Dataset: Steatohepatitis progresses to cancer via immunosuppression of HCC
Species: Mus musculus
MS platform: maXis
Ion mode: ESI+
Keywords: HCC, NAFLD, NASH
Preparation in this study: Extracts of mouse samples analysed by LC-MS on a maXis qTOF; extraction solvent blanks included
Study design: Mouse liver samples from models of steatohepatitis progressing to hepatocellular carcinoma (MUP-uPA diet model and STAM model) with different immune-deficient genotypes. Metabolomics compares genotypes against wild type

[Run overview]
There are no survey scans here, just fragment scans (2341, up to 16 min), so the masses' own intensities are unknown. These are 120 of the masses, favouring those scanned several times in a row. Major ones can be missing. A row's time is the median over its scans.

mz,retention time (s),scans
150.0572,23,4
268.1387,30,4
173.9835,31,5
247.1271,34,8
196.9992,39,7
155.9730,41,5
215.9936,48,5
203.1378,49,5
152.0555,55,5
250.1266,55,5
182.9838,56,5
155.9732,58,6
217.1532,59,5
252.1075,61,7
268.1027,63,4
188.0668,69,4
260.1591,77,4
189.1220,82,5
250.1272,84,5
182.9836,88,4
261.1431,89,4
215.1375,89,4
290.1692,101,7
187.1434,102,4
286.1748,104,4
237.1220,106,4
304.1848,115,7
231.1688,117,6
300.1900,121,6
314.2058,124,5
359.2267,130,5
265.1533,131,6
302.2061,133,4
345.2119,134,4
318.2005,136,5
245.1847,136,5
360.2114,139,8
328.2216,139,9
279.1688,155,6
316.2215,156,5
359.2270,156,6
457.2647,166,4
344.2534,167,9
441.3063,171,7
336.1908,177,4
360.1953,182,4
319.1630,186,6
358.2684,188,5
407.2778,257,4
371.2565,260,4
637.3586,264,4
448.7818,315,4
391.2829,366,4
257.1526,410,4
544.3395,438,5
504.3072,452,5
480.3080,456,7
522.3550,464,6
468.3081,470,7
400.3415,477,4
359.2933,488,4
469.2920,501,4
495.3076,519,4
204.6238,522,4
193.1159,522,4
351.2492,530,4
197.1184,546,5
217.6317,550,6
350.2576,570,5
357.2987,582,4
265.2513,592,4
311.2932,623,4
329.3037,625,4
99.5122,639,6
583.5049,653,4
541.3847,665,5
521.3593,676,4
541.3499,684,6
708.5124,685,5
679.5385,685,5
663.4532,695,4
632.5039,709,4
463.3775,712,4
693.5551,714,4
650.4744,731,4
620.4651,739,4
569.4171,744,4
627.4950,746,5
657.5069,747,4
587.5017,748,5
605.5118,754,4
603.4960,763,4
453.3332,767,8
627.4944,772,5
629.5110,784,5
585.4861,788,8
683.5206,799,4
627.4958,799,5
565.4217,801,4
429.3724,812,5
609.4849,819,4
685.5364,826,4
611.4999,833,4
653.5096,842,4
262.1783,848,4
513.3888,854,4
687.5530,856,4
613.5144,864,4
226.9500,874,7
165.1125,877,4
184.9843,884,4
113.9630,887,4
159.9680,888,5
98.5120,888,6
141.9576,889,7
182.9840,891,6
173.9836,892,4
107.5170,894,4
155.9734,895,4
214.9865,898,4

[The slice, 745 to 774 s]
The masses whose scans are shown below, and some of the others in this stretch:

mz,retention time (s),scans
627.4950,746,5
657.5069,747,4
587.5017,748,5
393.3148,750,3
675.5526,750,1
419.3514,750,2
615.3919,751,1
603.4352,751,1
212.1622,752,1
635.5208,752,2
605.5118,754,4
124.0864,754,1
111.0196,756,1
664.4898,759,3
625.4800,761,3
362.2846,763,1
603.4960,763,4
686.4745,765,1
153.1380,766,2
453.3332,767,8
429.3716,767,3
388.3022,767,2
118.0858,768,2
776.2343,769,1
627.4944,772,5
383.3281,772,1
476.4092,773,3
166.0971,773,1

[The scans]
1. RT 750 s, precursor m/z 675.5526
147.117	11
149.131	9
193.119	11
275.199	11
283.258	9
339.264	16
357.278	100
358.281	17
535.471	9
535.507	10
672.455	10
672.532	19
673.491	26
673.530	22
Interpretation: Ion formula probably C42H75O6+.
Assigned peaks:
m/z 147.117 C11H15+
m/z 149.131 C11H17+
m/z 193.119 C12H17O2+
m/z 275.199 C18H27O2+
m/z 339.264 C24H35O+
m/z 357.278 C24H37O2+
m/z 535.471 C34H63O4+
m/z 535.507 C35H67O3+

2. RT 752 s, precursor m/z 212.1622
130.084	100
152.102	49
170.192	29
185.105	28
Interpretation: Composition C12H22NO2+; not identified further. A better scan would help confirm this.

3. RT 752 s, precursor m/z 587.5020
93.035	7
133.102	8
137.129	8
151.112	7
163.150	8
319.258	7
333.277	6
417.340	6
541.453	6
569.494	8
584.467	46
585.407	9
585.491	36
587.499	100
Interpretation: Ion formula probably C38H67O4+.

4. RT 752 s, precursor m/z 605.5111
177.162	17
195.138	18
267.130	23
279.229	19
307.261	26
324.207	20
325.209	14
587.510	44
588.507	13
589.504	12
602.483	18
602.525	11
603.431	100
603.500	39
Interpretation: Ion formula probably C38H69O5+. A better scan would help confirm this.

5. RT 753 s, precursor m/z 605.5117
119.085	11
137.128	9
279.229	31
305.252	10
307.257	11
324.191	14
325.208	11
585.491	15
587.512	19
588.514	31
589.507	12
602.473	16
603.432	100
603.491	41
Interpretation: Ion formula probably C38H69O5+. A better scan would help confirm this. Much of the strong signal is not assigned to this ion.

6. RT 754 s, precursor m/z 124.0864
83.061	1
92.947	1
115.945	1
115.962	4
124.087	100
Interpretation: Composition C6H10N3+; not identified further. A better scan would help confirm this.

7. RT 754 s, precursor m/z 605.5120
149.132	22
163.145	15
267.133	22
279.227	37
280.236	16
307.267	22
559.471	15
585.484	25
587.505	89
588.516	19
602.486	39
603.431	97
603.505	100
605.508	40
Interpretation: Ion formula probably C38H69O5+.

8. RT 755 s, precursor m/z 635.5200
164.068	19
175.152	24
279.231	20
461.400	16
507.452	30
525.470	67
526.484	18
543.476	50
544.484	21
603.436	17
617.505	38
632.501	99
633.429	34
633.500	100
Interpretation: Ion formula probably C39H71O6+.

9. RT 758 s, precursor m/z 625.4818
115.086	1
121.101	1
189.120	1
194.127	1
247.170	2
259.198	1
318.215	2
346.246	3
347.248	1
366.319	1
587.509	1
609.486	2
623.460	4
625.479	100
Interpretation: Ion formula probably C40H65O5+. A better scan would help confirm this.

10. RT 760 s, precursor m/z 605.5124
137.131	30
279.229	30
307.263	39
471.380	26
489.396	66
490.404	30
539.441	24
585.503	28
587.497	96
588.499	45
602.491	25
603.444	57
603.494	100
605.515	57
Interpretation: Ion formula probably C38H69O5+.

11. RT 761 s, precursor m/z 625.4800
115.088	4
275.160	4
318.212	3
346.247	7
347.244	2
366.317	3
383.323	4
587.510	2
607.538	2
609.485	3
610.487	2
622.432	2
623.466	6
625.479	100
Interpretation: Ion formula probably C40H65O5+. A better scan would help confirm this.

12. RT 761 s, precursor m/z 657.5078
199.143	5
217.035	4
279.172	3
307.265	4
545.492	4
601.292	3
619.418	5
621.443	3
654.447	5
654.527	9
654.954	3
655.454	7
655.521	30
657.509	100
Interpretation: Ion formula probably C39H70NaO6+. A better scan would help confirm this.

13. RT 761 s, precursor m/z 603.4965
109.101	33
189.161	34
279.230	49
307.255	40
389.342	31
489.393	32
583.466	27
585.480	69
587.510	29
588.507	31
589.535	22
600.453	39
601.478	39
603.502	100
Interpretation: Ion formula probably C38H67O5+.

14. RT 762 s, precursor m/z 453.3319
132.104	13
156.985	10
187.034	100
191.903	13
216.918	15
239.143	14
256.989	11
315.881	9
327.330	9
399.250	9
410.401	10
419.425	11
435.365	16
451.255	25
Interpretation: Ion formula probably C30H45O3+. A better scan would help confirm this. Much of the strong signal is not assigned to this ion.

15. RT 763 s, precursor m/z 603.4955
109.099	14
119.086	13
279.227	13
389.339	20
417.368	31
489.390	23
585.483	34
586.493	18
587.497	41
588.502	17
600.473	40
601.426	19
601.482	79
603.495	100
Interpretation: Ion formula probably C38H67O5+.

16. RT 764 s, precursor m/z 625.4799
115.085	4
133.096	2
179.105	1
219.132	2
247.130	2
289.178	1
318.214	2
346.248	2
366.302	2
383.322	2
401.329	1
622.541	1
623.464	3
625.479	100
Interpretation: Ion formula probably C40H65O5+. A better scan would help confirm this.

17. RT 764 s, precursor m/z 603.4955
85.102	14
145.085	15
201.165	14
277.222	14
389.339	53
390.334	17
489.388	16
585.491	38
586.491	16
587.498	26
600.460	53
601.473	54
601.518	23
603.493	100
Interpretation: Ion formula probably C38H67O5+.

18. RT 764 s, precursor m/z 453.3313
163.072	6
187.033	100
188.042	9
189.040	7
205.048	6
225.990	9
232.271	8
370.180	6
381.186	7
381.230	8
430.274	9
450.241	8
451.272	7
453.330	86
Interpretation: Ion formula probably C30H45O3+. A better scan would help confirm this. Much of the strong signal is not assigned to this ion.

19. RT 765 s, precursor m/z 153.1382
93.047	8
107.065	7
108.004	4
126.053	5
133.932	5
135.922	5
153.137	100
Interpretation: Ion formula probably C9H17N2+. A better scan would help confirm this.

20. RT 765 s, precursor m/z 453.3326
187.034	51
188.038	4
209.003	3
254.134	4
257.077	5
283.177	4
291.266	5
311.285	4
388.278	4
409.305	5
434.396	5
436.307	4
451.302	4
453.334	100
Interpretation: Ion formula probably C30H45O3+. A better scan would help confirm this.

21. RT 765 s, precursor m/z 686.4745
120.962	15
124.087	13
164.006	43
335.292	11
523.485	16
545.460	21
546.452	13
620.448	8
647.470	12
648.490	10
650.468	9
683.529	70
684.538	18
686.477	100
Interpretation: Ion formula probably C35H70NNaO8P+. A better scan would help confirm this.

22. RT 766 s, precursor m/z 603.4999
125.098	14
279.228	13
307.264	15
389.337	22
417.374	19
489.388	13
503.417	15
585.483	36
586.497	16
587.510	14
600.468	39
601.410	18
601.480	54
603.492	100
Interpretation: Ion formula probably C38H67O5+. A better scan would help confirm this.

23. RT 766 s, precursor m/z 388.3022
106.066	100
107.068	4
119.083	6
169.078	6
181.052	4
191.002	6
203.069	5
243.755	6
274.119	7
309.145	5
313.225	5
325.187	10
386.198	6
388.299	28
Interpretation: Candidate ion formulas, none certain: C21H42NO5+ 0.31. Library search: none.

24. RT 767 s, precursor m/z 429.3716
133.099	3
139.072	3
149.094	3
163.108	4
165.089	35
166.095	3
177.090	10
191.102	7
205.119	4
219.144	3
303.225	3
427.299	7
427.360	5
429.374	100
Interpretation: Composition C29H49O2+; not identified further. A better scan would help confirm this.
Assigned peaks:
m/z 133.099 C10H13+
m/z 149.094 C10H13O+
m/z 165.089 C10H13O2+
m/z 177.090 C11H13O2+
m/z 205.119 C13H17O2+
m/z 429.374 C29H49O2+ precursor

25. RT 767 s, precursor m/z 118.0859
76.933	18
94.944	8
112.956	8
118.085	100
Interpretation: Ion formula probably C5H12NO2+. A better scan would help confirm this.

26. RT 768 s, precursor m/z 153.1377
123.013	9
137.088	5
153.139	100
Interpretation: Ion formula probably C9H17N2+. A better scan would help confirm this.

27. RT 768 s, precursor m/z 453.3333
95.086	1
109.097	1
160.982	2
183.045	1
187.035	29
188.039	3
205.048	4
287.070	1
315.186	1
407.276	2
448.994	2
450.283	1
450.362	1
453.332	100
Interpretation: Ion formula probably C30H45O3+. A better scan would help confirm this.

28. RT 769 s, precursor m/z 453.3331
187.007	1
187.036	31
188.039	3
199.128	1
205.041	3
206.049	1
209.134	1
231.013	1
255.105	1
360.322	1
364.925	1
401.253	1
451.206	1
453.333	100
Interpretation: Ion formula probably C30H45O3+. A better scan would help confirm this.
Assigned peaks:
m/z 187.036 C11H7O3+
m/z 453.333 C30H45O3+ precursor

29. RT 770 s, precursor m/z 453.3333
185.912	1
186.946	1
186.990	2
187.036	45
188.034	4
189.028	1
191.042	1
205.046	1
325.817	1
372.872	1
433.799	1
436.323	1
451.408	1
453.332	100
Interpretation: Ion formula probably C30H45O3+. A better scan would help confirm this.

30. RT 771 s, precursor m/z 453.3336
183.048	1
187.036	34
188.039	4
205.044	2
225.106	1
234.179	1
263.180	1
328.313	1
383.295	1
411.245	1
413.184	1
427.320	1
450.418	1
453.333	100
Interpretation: Ion formula probably C30H45O3+. A better scan would help confirm this.
Assigned peaks:
m/z 187.036 C11H7O3+
m/z 453.333 C30H45O3+ precursor

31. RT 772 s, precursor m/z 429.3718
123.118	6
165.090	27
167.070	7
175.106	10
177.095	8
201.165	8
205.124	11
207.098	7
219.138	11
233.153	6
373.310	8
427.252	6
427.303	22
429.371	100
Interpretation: Ion formula probably C29H49O2+.

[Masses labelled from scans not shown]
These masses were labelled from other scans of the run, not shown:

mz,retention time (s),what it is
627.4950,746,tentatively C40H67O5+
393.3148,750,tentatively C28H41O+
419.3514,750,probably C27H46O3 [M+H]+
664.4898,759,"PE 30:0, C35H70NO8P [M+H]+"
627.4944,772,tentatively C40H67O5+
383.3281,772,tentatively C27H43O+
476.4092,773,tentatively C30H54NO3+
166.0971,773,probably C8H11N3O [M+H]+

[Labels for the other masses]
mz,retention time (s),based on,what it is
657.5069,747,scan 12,tentatively C39H70NaO6+
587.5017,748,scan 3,tentatively C38H67O4+
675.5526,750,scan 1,tentatively C42H75O6+
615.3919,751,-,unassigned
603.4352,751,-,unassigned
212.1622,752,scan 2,probably C12H22NO2+
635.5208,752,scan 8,tentatively C39H71O6+
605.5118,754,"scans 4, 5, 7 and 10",tentatively C38H69O5+
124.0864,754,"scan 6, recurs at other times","probably C6H10N3+ (perhaps background, or a peak's tail)"
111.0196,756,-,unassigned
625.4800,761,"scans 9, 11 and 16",tentatively C40H65O5+
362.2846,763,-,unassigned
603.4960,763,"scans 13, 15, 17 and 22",tentatively C38H67O5+
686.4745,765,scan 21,tentatively C35H70NNaO8P+
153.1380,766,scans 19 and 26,tentatively C9H17N2+
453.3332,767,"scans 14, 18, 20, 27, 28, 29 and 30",tentatively C30H45O3+ (the spectrum may be mixed)
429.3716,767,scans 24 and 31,probably C29H49O2+
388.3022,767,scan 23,unassigned
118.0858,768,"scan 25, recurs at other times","tentatively C5H12NO2+ (perhaps background, or a peak's tail)"
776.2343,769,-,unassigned